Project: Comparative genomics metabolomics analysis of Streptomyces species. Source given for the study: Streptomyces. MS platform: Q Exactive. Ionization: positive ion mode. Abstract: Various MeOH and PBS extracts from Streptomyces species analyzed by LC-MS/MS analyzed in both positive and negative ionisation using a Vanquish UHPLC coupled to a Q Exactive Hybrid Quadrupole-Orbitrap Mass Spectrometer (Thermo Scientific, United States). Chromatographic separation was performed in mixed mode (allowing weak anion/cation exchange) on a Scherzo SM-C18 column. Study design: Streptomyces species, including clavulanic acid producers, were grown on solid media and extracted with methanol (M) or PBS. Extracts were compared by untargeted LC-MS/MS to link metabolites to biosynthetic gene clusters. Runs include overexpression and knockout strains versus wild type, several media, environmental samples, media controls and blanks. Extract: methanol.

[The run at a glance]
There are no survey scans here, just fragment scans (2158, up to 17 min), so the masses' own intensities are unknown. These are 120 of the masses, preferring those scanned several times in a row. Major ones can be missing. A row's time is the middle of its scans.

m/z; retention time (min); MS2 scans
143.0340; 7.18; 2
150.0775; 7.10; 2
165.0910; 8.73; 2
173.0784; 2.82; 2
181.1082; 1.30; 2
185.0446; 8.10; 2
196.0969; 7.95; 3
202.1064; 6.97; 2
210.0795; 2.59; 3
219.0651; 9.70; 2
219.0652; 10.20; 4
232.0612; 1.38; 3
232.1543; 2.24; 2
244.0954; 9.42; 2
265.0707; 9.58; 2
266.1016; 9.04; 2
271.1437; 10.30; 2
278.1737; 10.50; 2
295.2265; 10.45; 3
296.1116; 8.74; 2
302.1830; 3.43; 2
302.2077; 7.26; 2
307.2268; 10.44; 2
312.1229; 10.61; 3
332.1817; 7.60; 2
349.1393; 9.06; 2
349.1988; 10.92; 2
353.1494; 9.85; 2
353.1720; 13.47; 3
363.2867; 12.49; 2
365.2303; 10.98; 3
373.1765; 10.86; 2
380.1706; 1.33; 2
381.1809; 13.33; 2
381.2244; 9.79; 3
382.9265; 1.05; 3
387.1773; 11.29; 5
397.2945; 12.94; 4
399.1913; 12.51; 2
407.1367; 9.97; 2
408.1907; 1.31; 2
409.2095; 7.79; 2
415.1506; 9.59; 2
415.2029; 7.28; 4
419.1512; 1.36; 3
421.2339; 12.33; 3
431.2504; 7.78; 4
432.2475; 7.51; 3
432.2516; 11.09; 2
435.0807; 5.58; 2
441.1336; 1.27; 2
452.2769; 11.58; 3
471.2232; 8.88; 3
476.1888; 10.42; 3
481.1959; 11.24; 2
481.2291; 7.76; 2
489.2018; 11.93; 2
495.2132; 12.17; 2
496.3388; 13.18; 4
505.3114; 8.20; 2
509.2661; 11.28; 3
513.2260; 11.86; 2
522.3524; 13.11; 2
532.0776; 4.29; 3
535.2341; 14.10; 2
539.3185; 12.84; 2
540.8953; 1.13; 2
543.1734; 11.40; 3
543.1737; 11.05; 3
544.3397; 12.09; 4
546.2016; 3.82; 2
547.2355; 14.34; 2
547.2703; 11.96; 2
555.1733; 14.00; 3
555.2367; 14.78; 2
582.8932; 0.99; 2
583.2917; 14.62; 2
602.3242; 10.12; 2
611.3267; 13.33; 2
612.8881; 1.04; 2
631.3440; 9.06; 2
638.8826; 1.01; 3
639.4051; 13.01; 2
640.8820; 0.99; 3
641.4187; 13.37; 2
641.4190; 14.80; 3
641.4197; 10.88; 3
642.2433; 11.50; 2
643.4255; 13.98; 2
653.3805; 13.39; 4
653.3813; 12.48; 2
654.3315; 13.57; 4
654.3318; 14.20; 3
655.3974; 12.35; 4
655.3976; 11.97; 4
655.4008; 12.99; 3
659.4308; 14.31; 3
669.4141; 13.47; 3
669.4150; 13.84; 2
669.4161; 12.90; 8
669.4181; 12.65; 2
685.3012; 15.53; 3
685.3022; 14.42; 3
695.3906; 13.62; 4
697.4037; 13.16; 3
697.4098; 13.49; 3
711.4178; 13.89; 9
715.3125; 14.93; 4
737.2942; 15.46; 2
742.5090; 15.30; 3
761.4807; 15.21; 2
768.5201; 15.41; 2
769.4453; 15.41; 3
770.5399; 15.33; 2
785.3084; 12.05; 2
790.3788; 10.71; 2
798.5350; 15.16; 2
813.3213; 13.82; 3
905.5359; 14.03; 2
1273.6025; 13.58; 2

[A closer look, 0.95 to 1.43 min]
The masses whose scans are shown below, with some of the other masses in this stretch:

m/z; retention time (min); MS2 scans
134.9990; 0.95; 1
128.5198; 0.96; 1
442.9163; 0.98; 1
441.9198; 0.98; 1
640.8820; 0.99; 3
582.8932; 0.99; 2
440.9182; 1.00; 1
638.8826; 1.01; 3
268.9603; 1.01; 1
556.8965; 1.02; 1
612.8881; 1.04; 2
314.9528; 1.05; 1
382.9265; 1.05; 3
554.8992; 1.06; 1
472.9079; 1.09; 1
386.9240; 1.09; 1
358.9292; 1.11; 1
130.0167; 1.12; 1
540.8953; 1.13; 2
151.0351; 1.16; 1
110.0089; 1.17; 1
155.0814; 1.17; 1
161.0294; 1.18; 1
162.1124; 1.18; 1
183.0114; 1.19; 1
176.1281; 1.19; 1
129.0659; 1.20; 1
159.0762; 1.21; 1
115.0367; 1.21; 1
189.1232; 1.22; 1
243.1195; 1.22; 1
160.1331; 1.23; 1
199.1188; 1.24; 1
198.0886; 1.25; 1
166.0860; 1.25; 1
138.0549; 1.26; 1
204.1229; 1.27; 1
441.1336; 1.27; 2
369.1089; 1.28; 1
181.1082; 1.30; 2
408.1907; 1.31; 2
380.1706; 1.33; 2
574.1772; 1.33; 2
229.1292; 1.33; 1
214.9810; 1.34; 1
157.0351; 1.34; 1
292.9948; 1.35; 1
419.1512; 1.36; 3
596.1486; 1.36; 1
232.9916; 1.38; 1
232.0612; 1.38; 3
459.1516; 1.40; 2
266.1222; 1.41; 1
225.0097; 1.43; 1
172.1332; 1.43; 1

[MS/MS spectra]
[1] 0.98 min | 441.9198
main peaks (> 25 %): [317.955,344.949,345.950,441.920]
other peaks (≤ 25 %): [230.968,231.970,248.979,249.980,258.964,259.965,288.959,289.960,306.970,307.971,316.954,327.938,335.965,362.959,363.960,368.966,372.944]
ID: Likely inorganic or metal-containing ion. (p = 0.65)

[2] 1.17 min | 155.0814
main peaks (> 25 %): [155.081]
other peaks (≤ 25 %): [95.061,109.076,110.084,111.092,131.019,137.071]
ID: Ion formula C7H11N2O2+; adduct and structure open. (p = 1.00).
Assigned peaks: 95.061: C5H7N2+ loss of C2H4O2; 109.076: C6H9N2+ loss of CH2O2; 111.092: C6H11N2+ loss of CO2; 137.071: C7H9N2O+ loss of H2O; 155.081: C7H11N2O2+ (precursor)
Structure candidates for C7H10N2O2 [M+H]+, most likely first: 2-(3,5-dimethylimidazol-4-yl)acetic acid, Cc1ncn(C)c1CC(=O)O (0.09); 2-(2,3-dimethylimidazol-4-yl)acetic acid, Cc1ncc(CC(=O)O)n1C (0.03); not listed (0.88)

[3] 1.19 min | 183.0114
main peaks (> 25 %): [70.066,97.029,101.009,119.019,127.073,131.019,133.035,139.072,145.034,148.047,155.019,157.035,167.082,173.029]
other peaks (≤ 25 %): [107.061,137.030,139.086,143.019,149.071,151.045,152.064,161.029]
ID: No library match. Formula: undetermined. By mass alone: 97.029 C5H5O2+.

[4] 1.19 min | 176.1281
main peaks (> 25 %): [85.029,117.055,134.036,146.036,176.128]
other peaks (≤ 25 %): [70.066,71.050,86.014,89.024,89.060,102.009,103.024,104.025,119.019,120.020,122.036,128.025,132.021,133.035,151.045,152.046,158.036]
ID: Ion formula C8H18NO3+; adduct and structure open.

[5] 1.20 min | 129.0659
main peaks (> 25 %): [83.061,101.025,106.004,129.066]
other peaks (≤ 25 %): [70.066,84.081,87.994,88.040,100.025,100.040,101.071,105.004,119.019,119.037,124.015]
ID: Ion formula C5H9N2O2+; adduct and structure open. (p = 1.00).
Assigned peaks: 83.061: C4H7N2+ loss of CH2O2; 88.040: C3H6NO2+ loss of C2H3N; 100.040: C4H6NO2+ loss of CH3N; 101.071: C4H9N2O+ loss of CO; 129.066: C5H9N2O2+ (precursor)

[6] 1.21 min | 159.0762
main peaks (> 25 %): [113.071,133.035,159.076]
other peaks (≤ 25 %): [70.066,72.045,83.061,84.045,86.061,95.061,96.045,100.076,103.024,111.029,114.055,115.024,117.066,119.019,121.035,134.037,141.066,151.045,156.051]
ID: Ion C6H11N2O3+, likely [M+H]+ of C6H10N2O3; structure open. (p = 0.72).
Assigned peaks: 70.066: C4H8N+ loss of C2H3NO3; 72.045: C3H6NO+ loss of C3H5NO2; 83.061: C4H7N2+ loss of C2H4O3; 84.045: C4H6NO+ loss of C2H5NO2; 86.061: C4H8NO+ loss of C2H3NO2; 96.045: C5H6NO+ loss of CH5NO2; 100.076: C5H10NO+ loss of CHNO2; 113.071: C5H9N2O+ loss of CH2O2; 114.055: C5H8NO2+ loss of CH3NO; 117.066: C4H9N2O2+ loss of C2H2O; 159.076: C6H11N2O3+ (precursor)

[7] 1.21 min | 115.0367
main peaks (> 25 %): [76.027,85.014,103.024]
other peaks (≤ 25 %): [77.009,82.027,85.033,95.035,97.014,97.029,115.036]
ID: Reads as magnesium adduct ion (MgC5H8Na+). (p = 0.73)

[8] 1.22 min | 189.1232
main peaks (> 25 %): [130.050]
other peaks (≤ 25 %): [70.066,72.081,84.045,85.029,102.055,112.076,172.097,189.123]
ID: Ion formula C8H17N2O3+; adduct and structure open. (p = 1.00).
Assigned peaks: 70.066: C4H8N+; 72.081: C4H10N+; 84.045: C4H6NO+; 85.029: C4H5O2+; 102.055: C4H8NO2+ loss of C4H9NO; 112.076: C6H10NO+ loss of C2H7NO2; 130.050: C5H8NO3+ loss of C3H9N; 172.097: C8H14NO3+ loss of NH3; 189.123: C8H17N2O3+ (precursor)

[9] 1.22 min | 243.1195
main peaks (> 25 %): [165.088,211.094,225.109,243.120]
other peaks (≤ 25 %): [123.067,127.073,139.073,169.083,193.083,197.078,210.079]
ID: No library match. Formula: undetermined. Losses from the precursor: H2O to 225.109, CH4O to 211.094, C2H6O to 197.078.

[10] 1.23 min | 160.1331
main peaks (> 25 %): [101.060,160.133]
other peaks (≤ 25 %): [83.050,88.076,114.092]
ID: Ion formula C8H18NO2+; adduct and structure open. (p = 1.00).
Assigned peaks: 83.050: C5H7O+; 101.060: C5H9O2+ loss of C3H9N; 114.092: C6H12NO+ loss of C2H6O; 160.133: C8H18NO2+ (precursor)

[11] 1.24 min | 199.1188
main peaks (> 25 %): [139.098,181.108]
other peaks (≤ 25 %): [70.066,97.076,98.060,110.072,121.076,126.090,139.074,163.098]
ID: Ion formula C8H15N4O2+; adduct and structure open. (p = 1.00).
Assigned peaks: 70.066: C4H8N+; 97.076: C5H9N2+; 98.060: C5H8NO+; 110.072: C5H8N3+ loss of C3H7NO2; 139.098: C6H11N4+ loss of C2H4O2; 163.098: C8H11N4+ loss of 2 H2O; 181.108: C8H13N4O+ loss of H2O

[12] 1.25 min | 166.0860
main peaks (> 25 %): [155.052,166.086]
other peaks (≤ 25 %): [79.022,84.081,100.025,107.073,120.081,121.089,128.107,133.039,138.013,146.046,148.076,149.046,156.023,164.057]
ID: Ion C9H12NO2+, likely [M+H]+ of C9H11NO2; structure open.

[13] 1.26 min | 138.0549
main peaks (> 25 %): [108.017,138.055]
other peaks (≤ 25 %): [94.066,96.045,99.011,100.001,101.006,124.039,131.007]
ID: Ion formula C7H8NO2+; adduct and structure open.

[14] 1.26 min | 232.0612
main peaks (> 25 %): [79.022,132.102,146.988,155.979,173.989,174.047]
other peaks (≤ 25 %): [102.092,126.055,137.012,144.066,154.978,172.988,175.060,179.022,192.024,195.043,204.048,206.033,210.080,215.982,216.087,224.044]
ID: Ion formula C7H15NNaO4S+; adduct and structure open. This scan alone may not settle the call. Much of the strong signal is not assigned to this ion.

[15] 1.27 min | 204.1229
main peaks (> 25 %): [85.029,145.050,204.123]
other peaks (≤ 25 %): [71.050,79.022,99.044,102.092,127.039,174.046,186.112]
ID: Ion formula C9H18NO4+; adduct and structure open. (p = 1.00).
Assigned peaks: 71.050: C4H7O+; 85.029: C4H5O2+; 99.044: C5H7O2+; 102.092: C5H12NO+; 127.039: C6H7O3+; 145.050: C6H9O4+ loss of C3H9N; 186.112: C9H16NO3+ loss of H2O; 204.123: C9H18NO4+ (precursor)

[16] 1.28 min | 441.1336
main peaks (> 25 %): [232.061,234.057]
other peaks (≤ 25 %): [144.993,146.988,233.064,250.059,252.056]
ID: Tentative composition C14H30N2NaO8S2+. (p = 0.86).
Assigned peaks: 144.993: C3H6NaO3S+

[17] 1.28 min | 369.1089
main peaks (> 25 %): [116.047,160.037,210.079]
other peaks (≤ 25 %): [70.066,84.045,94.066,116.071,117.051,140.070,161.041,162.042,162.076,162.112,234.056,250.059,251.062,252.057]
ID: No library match. Formula: undetermined. By mass alone: 162.112 C7H16NO3+, 116.071 C5H10NO2+, 94.066 C6H8N+.

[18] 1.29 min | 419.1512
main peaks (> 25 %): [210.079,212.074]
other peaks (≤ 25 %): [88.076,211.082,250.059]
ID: Ion formula C14H31N2O8S2+; adduct and structure open. (p = 0.97).
Assigned peaks: 88.076: C4H10NO+; 210.079: C7H16NO4S+; 212.074: C10H14NO2S+

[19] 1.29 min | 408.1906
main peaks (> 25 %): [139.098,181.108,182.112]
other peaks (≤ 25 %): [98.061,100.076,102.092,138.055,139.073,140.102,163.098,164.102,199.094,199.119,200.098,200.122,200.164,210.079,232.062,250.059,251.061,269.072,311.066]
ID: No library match. Formula: undetermined. By mass alone: 139.098 C6H11N4+, 102.092 C5H12NO+, 100.076 C5H10NO+.

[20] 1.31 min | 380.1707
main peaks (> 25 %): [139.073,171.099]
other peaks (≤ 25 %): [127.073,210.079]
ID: Level 4: C15H22ClN9O | [M+H]+.
Assigned peaks: 210.079: C10H13ClN3+

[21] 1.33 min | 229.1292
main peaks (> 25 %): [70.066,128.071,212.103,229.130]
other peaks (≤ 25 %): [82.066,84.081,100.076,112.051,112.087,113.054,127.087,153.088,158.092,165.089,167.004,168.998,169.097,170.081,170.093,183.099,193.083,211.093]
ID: Ion C9H17N4O3+, likely [M+H]+ of C9H16N4O3; structure open. (p = 0.74).
Assigned peaks: 70.066: C4H8N+; 82.066: C5H8N+; 84.081: C5H10N+; 100.076: C5H10NO+; 112.051: C4H6N3O+; 112.087: C5H10N3+; 127.087: C6H11N2O+; 128.071: C6H10NO2+; 158.092: C6H12N3O2+ loss of C3H5NO; 169.097: C8H13N2O2+ loss of CH4N2O; 170.081: C8H12NO3+ loss of CH5N3; 170.093: C7H12N3O2+ loss of C2H5NO; 212.103: C9H14N3O3+ loss of NH3; 229.130: C9H17N4O3+ (precursor)

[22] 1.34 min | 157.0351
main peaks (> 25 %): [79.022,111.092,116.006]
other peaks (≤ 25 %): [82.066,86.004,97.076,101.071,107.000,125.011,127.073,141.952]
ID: Ion formula C4H13O2S2+; adduct and structure open. This scan alone may not settle the call. (p = 0.97).
Assigned peaks: 79.022: C2H7OS+ loss of C2H6OS

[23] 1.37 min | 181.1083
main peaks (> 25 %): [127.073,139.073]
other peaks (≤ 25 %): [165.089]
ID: Tentative composition C8H13N4O+. This ion alone may not settle the call.

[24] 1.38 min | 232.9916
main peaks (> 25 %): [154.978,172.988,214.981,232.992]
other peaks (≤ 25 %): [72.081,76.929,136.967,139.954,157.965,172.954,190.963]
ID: Likely inorganic or metal-containing ion. (p = 0.80)

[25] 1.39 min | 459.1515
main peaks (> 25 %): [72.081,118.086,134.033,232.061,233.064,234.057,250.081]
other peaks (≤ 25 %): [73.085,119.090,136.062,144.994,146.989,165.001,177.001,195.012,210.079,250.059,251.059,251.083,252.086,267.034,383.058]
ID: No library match. Formula: undetermined. By mass alone: 136.062 C5H6N5+, 118.086 C5H12NO2+, 72.081 C4H10N+.

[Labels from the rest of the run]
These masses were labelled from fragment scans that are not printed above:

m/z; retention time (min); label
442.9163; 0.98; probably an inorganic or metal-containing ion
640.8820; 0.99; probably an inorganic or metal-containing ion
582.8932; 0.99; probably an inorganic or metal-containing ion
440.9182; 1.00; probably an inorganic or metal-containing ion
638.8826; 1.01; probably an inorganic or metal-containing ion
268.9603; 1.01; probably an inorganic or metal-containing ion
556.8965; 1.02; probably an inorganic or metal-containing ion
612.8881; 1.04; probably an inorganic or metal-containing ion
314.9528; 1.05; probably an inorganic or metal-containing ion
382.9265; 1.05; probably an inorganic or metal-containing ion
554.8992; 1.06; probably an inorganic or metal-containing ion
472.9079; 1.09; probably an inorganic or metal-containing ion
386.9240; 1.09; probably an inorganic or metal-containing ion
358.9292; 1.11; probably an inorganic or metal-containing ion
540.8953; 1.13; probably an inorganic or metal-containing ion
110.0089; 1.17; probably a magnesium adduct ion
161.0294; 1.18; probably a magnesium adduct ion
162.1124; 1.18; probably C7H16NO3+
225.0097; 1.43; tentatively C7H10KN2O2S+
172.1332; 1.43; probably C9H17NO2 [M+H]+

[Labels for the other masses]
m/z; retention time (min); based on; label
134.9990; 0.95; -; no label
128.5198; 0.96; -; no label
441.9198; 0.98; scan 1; probably an inorganic or metal-containing ion
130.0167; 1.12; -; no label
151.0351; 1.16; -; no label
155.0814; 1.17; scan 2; C7H11N2O2+
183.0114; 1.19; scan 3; no label
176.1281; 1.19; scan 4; probably C8H18NO3+
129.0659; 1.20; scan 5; C5H9N2O2+
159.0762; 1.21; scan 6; probably C6H10N2O3 [M+H]+
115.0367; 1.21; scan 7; probably a magnesium adduct ion
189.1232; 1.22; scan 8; C8H17N2O3+
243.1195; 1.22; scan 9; no label
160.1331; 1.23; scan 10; C8H18NO2+
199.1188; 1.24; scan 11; C8H15N4O2+
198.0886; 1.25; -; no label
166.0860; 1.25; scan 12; probably C9H11NO2 [M+H]+
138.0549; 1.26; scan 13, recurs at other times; probably C7H8NO2+ (perhaps background, or a peak's tail)
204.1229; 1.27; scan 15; C9H18NO4+
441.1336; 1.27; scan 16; tentatively C14H30N2NaO8S2+
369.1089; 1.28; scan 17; no label
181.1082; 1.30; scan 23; tentatively C8H13N4O+
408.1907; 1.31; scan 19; no label
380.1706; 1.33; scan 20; probably C15H22ClN9O [M+H]+
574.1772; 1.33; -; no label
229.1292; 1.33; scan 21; probably C9H16N4O3 [M+H]+
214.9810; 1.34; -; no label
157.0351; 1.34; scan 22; probably C4H13O2S2+
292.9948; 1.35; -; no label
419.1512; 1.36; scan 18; C14H31N2O8S2+
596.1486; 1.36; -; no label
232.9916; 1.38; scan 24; probably an inorganic or metal-containing ion
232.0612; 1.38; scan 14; probably C7H15NNaO4S+ (the spectrum may be mixed)
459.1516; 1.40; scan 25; no label
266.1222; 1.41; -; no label